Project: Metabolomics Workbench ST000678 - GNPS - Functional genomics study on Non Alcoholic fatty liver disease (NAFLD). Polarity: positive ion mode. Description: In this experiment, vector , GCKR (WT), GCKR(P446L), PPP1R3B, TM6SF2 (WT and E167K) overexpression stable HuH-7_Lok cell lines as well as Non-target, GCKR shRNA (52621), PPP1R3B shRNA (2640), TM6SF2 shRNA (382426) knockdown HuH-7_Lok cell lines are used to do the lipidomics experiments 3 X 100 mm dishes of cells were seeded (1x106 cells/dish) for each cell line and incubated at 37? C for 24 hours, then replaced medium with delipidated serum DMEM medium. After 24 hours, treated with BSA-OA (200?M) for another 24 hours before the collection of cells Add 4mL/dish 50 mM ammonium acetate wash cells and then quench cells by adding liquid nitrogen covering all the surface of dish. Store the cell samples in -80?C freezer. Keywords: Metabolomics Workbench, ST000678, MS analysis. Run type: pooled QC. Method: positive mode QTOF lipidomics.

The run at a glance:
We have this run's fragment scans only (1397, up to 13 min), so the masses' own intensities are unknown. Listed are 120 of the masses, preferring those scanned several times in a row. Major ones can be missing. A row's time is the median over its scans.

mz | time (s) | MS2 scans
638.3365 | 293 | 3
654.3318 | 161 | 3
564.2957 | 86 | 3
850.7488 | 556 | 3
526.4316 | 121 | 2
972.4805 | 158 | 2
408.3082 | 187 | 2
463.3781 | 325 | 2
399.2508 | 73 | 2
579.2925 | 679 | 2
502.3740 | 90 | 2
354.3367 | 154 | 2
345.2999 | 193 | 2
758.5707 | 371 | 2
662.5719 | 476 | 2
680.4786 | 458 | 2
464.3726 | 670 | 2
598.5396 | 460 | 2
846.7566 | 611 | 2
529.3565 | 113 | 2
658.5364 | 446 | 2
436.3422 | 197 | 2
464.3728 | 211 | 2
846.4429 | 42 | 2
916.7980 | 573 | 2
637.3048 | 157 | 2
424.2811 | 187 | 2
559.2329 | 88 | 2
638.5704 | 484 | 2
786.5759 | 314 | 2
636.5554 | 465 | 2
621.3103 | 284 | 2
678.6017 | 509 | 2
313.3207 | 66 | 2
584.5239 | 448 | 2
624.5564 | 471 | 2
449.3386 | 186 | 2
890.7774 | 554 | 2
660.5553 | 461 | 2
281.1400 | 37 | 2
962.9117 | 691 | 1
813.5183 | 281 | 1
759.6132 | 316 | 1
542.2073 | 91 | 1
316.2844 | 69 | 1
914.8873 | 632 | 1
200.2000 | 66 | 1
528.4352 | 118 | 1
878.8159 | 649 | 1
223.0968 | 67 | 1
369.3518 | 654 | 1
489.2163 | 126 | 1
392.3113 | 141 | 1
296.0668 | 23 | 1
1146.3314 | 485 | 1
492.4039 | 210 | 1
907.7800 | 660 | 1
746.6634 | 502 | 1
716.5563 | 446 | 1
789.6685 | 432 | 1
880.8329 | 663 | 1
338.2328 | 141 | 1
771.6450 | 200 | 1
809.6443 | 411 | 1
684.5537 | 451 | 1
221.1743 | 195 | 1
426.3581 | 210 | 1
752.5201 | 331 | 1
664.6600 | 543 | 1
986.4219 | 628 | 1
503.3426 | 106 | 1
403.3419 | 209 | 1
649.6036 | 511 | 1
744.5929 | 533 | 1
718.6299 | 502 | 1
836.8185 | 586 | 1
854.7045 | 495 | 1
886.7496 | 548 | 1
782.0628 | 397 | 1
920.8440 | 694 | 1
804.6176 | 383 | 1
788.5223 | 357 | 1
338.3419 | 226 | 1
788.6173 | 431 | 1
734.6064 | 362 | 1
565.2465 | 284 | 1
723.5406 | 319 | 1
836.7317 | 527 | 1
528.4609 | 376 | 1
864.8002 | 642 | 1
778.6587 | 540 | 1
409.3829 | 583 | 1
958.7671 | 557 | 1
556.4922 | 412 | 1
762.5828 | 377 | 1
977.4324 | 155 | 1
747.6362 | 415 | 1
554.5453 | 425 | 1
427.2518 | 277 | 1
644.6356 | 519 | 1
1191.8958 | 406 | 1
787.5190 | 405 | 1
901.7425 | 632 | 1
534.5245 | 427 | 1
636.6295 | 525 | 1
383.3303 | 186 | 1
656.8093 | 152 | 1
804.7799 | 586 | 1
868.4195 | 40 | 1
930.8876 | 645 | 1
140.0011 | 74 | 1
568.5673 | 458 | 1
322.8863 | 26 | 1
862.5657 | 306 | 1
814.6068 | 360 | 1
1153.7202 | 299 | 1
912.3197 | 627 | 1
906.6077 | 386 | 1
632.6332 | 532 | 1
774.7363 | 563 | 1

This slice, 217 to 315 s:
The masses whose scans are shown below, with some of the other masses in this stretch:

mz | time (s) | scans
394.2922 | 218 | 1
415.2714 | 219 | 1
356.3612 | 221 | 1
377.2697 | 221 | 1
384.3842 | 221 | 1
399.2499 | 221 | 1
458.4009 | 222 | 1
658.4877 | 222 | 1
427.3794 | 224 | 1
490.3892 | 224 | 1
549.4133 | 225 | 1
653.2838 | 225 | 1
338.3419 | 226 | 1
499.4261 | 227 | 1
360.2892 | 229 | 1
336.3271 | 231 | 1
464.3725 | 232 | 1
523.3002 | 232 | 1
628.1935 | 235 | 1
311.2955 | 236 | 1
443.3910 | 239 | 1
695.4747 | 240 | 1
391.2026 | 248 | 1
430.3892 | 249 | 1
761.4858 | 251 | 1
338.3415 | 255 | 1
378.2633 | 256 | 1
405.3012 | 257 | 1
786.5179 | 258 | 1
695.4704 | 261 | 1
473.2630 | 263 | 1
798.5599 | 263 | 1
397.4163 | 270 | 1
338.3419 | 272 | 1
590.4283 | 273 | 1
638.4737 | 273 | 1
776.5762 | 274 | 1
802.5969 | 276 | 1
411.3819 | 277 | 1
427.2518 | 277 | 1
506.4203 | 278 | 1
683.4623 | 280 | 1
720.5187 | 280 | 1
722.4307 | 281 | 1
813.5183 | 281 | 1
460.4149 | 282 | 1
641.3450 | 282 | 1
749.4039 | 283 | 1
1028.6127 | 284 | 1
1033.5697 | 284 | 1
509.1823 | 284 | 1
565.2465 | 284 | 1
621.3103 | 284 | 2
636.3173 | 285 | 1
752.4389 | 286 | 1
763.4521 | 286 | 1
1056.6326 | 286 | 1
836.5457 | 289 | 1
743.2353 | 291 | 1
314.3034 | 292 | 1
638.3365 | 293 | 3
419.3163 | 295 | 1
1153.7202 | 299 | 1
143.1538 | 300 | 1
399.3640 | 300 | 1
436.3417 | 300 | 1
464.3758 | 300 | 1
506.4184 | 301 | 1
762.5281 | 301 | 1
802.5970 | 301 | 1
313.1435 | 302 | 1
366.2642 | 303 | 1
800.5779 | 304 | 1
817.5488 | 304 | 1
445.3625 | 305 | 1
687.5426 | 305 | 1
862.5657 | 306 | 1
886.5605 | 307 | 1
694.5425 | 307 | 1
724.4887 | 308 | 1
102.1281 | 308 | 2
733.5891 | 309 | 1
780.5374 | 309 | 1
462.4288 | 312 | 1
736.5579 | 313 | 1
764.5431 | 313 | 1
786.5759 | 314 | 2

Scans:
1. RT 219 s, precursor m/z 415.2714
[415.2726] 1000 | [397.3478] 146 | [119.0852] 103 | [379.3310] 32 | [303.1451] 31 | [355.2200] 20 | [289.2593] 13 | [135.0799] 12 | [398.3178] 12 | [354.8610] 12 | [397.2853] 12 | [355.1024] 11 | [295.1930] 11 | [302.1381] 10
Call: Small ions: 119.0852 C9H11+. Formula: undetermined. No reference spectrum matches.

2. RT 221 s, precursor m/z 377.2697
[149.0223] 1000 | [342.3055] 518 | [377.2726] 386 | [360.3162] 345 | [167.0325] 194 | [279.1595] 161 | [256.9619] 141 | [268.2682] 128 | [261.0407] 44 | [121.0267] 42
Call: Tentative composition C23H37O4+. This ion alone may not settle the call.

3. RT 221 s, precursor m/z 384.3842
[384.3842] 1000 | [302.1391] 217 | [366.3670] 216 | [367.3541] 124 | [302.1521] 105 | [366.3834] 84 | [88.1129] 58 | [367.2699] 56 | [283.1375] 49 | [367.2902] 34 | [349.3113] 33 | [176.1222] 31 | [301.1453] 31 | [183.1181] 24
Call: Tentative composition C24H50NO2+.

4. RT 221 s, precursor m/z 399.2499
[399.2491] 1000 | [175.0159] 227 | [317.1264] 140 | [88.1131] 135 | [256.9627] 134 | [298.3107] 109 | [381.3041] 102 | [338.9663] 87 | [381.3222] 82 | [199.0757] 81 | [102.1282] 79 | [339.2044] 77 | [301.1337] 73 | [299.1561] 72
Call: Tentative composition C23H36NaO4+. This scan alone may not settle the call.

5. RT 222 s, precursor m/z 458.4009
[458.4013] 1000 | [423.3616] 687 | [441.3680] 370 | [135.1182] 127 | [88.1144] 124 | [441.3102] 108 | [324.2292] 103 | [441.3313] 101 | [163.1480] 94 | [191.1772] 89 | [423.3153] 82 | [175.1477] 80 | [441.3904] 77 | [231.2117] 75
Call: Ion formula C30H52NO2+; adduct and structure open. This scan alone may not settle the call.

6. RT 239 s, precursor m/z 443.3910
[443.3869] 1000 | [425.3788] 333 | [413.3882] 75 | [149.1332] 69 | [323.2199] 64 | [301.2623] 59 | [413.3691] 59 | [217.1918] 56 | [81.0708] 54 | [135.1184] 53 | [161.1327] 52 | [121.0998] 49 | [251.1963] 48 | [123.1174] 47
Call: Ion formula C30H51O2+; adduct and structure open. This scan alone may not settle the call.

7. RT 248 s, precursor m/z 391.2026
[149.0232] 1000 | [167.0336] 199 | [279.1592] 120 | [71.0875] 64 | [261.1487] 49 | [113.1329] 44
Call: Ranked ion formulas (unconfirmed): C22H32O4P+ 0.27; C21H28FN2O4+ 0.21. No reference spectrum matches.

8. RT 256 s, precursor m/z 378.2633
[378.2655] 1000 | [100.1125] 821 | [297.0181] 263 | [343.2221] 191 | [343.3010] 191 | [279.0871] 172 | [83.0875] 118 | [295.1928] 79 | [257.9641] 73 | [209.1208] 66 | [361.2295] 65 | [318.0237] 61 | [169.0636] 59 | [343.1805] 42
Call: Tentative composition C22H36NO4+.

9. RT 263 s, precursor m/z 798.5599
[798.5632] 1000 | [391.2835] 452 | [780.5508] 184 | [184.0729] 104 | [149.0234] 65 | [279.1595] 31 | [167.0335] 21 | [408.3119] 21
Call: Ion C44H81NO9P+, likely [M+H]+ of C44H80NO9P; structure open. Class: Glycerophospholipids.
Fragment ions: 149.0234 = C8H5O3+; 167.0335 = C8H7O4+; 184.0729 = C5H15NO4P+; 279.1595 = C16H23O4+; 391.2835 = C24H39O4+; 408.3119 = C24H42NO4+; 780.5508 = C44H79NO8P+ loss of H2O; 798.5632 = C44H81NO9P+ precursor

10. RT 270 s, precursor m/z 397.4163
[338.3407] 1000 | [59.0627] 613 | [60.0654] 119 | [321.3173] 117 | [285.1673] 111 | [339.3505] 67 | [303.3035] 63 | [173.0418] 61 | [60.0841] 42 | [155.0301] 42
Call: Ion C25H53N2O+, likely [M]+ of C25H53N2O; structure open.
Fragment ions: 338.3407 = C22H44NO+ loss of C3H9N
Chance of each structure for C25H53N2O [M]+: CCCCCCCCCCCCCCCCCCC(=O)NCCC[N+](C)(C)C (in silico) 10%; CC(C)CCCC(C)CCCC(C)CCCC(C)CC(=O)NCC[N+](C)(C)C 3%; none of these 87%

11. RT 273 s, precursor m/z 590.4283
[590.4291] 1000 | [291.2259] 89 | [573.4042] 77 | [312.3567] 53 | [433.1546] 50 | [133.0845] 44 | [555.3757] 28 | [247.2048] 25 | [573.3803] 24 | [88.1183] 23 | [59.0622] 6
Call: Tentative composition C31H60NO9+.

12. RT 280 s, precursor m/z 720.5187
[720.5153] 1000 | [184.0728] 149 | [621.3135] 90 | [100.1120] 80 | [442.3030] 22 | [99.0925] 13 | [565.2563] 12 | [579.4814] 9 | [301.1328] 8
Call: Small ions: 100.1120 C6H14N+, 99.0925 C5H11N2+. Formula: undetermined. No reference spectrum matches.

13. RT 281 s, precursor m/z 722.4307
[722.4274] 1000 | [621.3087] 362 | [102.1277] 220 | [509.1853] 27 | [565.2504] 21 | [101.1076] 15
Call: Small ions: 102.1277 C6H16N+. Ranked ion formulas (unconfirmed): C35H64NO14+ 0.28. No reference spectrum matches.

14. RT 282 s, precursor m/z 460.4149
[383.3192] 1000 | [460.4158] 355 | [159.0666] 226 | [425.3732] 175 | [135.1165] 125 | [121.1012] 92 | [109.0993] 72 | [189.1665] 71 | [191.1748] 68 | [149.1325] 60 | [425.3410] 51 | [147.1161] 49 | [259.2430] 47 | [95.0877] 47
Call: Ion formula C30H54NO2+; adduct and structure open. This scan alone may not settle the call.

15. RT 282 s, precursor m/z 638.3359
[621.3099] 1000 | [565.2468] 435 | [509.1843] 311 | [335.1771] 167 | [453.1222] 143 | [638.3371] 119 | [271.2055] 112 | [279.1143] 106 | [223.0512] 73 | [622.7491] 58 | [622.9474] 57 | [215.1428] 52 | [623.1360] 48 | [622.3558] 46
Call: Tentative composition C33H54NO7P2+.
Fragment ions: 215.1428 = C15H19O+; 223.0512 = C11H12O3P+; 271.2055 = C19H27O+; 279.1143 = C15H20O3P+; 335.1771 = C19H28O3P+; 453.1222 = C21H27O7P2+ loss of C12H27N; 509.1843 = C25H35O7P2+ loss of C8H19N; 565.2468 = C29H43O7P2+ loss of C4H11N; 621.3099 = C33H51O7P2+ loss of NH3; 638.3371 = C33H54NO7P2+ precursor
Chance of each structure for C33H50O7P2 [M+NH4]+: CC(C)(C)c1ccc(OP2OCC3(CO2)COP(=O)(Oc2ccc(C(C)(C)C)cc2C(C)(C)C)OC3)c(C(C)(C)C)c1 39%; none of these 61%

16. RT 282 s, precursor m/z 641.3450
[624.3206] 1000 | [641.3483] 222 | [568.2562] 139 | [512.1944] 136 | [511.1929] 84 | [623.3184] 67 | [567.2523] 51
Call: Ranked ion formulas (unconfirmed): C26H54N2NaO14+ 0.12. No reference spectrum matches.

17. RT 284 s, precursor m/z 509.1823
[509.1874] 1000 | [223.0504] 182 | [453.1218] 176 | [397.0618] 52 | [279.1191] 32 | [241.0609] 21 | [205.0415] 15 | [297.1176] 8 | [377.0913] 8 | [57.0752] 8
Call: Likely metal adduct ion.

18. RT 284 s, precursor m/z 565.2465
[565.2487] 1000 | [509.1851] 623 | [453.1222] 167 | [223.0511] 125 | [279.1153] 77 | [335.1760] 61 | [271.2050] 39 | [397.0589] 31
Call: Tentative composition C29H43O7P2+.
Fragment ions: 223.0511 = C11H12O3P+; 271.2050 = C19H27O+; 397.0589 = C17H19O7P2+ loss of C12H24; 453.1222 = C21H27O7P2+ loss of C8H16; 509.1851 = C25H35O7P2+ loss of C4H8; 565.2487 = C29H43O7P2+ precursor

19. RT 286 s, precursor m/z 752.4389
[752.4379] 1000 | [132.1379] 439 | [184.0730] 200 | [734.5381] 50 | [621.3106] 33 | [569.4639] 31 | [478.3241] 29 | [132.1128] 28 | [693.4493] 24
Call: Small ions: 132.1379 C7H18NO+, 132.1128 C5H14N3O+. Formula: undetermined. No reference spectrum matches.

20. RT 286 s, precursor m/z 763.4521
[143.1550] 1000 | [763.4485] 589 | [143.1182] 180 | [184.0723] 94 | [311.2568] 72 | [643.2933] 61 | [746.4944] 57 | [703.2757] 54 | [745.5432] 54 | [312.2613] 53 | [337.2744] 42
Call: Small ions: 143.1550 C8H19N2+, 143.1182 C7H15N2O+. Formula: undetermined. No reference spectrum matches.

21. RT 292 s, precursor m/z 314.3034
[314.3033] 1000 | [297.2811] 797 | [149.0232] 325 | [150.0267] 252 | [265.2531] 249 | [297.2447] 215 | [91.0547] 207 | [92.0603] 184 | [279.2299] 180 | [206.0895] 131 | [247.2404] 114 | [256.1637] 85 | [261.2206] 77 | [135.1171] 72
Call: Tentative composition C19H40NO2+. This scan alone may not settle the call.

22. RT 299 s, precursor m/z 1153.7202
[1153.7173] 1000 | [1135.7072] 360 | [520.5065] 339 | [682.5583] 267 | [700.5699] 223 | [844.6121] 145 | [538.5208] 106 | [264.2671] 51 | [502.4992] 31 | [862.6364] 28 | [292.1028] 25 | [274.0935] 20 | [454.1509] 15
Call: Tentatively GM3 d18:1/16:0, CCCCCCCCCCCCCC=CC(O)C(COC1OC(CO)C(OC2OC(CO)C(O)C(OC3(C(=O)O)CC(O)C(NC(C)=O)C(C(O)C(O)CO)O3)C2O)C(O)C1O)NC(=O)CCCCCCCCCCCCCCC or a related isomer (C57H104N2O21, [M+H]+).
Fragment ions: 264.2671 = C18H34N+; 274.0935 = C11H16NO7+; 292.1028 = C11H18NO8+; 454.1509 = C24H24NO8+; 502.4992 = C34H64NO+; 682.5583 = C40H76NO7+; 700.5699 = C40H78NO8+; 844.6121 = C46H86NO12+; 1135.7072 = C57H103N2O20+ loss of H2O; 1153.7173 = C57H105N2O21+ precursor

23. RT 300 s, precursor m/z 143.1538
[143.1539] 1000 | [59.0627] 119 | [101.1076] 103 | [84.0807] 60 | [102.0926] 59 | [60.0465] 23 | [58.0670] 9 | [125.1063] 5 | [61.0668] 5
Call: Ion C8H19N2+, likely [M+H]+ of C8H18N2; structure open.

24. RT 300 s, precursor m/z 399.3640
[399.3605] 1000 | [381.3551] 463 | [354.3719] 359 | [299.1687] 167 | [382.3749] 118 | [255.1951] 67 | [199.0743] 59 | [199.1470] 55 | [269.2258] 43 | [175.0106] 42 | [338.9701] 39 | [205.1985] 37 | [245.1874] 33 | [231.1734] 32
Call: Ion formula C28H47O+; adduct and structure open. This scan alone may not settle the call.

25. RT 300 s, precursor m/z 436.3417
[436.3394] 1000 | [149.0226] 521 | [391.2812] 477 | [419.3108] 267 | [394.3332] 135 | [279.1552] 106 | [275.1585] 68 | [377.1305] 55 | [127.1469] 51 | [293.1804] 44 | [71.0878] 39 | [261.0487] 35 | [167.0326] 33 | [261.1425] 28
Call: Ion formula C26H46NO4+; adduct and structure open. This scan alone may not settle the call.

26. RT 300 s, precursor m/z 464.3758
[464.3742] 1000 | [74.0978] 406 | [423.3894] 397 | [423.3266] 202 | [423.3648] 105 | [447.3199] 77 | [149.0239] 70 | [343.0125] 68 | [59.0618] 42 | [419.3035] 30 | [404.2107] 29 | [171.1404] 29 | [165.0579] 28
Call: Tentative composition C28H50NO4+. This scan alone may not settle the call.

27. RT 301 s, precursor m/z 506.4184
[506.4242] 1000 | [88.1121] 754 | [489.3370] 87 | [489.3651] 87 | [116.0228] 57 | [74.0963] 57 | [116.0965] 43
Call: Small ions: 88.1121 C5H14N+, 74.0963 C4H12N+. Formula: undetermined. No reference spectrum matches.

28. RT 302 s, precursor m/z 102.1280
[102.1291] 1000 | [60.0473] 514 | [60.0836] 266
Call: Tentative composition C6H16N+.

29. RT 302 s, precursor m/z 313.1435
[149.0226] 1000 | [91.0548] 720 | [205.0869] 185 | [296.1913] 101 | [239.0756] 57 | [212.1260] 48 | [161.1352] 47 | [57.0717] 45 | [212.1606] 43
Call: Ranked ion formulas (unconfirmed): C19H21O4+ 0.84. The first would be C19H20O4 as [M+H]+. Under C19H21O4+: peaks explained: 205.0869 C12H13O3+, 149.0226 C8H5O3+, 91.0548 C7H7+. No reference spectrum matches.

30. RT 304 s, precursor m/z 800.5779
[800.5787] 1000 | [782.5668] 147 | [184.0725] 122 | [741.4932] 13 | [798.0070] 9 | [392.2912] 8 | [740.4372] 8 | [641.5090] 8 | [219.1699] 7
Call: Tentatively the lipid PC 36:3;O (C44H82NO9P, [M+H]+).
Fragment ions: 184.0725 = C5H15NO4P+; 392.2912 = C20H43NO4P+; 641.5090 = C34H74O8P+ loss of C10H9NO; 782.5668 = C44H81NO8P+ loss of H2O; 800.5787 = C44H83NO9P+ precursor

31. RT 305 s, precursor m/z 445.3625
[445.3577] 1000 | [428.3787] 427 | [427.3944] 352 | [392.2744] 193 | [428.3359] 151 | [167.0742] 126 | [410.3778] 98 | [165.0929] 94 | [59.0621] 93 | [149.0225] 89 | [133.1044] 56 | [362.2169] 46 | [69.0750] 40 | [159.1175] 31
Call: Losses from the precursor: NH3 to 428.3359. Small ions: 159.1175 C12H15+. Formula: undetermined. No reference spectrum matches.

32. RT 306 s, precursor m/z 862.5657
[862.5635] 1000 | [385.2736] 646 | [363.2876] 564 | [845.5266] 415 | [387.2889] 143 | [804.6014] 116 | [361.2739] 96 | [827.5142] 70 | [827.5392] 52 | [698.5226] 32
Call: Ion C48H81NO10P+, likely [M+NH4]+ of C48H77O10P; structure open.
Fragment ions: 361.2739 = C23H37O3+; 363.2876 = C23H39O3+; 385.2736 = C25H37O3+; 387.2889 = C25H39O3+; 862.5635 = C48H81NO10P+ precursor

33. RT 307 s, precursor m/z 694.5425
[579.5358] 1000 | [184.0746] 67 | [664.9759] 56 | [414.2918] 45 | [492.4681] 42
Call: Ion formula C37H77NO8P+; adduct and structure open.

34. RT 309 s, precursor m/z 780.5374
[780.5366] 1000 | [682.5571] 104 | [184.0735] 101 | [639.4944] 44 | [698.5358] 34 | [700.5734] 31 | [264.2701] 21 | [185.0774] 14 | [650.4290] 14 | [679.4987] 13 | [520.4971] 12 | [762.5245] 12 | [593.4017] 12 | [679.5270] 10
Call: Losses from the precursor: H2O to 762.5245, HPO3 to 700.5734, H3PO4 to 682.5571. Formula: undetermined. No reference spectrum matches.

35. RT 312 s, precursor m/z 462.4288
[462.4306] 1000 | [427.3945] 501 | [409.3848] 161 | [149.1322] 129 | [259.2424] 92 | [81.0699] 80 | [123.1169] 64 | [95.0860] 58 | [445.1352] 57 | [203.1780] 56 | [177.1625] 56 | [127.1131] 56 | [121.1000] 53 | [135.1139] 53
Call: Ion C30H56NO2+, likely [M+NH4]+ of C30H52O2; structure open.
Fragment ions: 81.0699 = C6H9+; 95.0860 = C7H11+; 123.1169 = C9H15+; 149.1322 = C11H17+; 259.2424 = C19H31+; 409.3848 = C30H49+ loss of 2 H2O + NH3; 427.3945 = C30H51O+ loss of H2O + NH3; 462.4306 = C30H56NO2+ precursor

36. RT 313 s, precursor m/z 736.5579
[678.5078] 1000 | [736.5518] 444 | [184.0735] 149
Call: Tentative composition C44H71N7NaO+. This scan alone may not settle the call.
Fragment ions: 678.5078 = C42H65N5NaO+ loss of C2H6N2

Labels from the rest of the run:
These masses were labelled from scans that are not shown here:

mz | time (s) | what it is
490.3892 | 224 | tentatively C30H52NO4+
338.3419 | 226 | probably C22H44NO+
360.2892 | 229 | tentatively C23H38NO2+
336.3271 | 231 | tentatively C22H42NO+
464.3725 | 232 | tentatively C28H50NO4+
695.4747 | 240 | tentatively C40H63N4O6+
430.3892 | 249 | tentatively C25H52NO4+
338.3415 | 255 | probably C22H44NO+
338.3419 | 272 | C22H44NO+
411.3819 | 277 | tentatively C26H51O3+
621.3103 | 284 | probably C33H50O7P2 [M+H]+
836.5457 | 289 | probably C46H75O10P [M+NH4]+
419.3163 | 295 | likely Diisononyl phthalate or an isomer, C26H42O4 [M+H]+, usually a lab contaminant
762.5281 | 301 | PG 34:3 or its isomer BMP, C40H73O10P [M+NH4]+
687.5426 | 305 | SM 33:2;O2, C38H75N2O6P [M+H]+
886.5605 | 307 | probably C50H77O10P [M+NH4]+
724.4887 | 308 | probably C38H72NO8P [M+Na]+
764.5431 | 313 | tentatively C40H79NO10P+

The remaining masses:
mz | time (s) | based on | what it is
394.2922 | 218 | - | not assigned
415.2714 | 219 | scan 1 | not assigned
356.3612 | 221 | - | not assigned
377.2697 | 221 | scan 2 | tentatively C23H37O4+
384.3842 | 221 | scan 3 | tentatively C24H50NO2+
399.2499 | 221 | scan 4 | tentatively C23H36NaO4+
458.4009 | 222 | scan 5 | probably C30H52NO2+
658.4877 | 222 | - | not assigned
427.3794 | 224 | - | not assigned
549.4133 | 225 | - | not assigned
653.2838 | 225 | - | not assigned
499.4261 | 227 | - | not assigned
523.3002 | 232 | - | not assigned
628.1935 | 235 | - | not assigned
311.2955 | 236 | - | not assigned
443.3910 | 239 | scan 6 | probably C30H51O2+
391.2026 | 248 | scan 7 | not assigned
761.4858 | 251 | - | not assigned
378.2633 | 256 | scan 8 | tentatively C22H36NO4+
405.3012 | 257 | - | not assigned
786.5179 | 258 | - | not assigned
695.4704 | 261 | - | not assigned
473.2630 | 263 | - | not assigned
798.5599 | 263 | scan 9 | probably C44H80NO9P [M+H]+
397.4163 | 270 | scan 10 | probably C25H53N2O [M]+
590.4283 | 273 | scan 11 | tentatively C31H60NO9+
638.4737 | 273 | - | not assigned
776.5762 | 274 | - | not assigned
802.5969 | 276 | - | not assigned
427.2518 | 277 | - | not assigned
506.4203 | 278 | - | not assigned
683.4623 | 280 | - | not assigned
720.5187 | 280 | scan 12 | not assigned
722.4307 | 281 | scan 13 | not assigned
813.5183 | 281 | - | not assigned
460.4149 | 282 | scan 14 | probably C30H54NO2+
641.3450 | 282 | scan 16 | not assigned
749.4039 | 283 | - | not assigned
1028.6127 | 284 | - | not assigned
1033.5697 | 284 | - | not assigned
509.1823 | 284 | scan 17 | probably a metal adduct ion
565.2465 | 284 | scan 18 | tentatively C29H43O7P2+
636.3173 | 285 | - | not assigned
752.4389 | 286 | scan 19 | not assigned
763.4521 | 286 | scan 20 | not assigned
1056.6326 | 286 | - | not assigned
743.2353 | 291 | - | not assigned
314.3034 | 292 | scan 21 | tentatively C19H40NO2+
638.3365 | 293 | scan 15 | tentatively C33H54NO7P2+
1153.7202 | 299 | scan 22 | tentatively GM3 d18:1/16:0 or an isomer, C57H104N2O21 [M+H]+
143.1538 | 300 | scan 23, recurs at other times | probably C8H18N2 [M+H]+ (perhaps background, or a peak's tail)
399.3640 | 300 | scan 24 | probably C28H47O+
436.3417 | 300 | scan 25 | probably C26H46NO4+
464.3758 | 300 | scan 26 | tentatively C28H50NO4+
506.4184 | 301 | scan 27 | not assigned
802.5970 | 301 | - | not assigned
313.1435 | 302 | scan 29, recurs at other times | not assigned (perhaps background, or a peak's tail)
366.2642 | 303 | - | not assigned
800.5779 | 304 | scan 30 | tentatively PC 36:3;O, C44H82NO9P [M+H]+
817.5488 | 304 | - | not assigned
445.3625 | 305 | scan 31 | not assigned
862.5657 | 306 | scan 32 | probably C48H77O10P [M+NH4]+
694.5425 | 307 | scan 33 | probably C37H77NO8P+
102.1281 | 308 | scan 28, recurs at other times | tentatively C6H16N+ (perhaps background, or a peak's tail)
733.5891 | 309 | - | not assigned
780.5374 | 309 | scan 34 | not assigned
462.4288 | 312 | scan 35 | probably C30H52O2 [M+NH4]+
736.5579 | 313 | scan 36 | tentatively C44H71N7NaO+
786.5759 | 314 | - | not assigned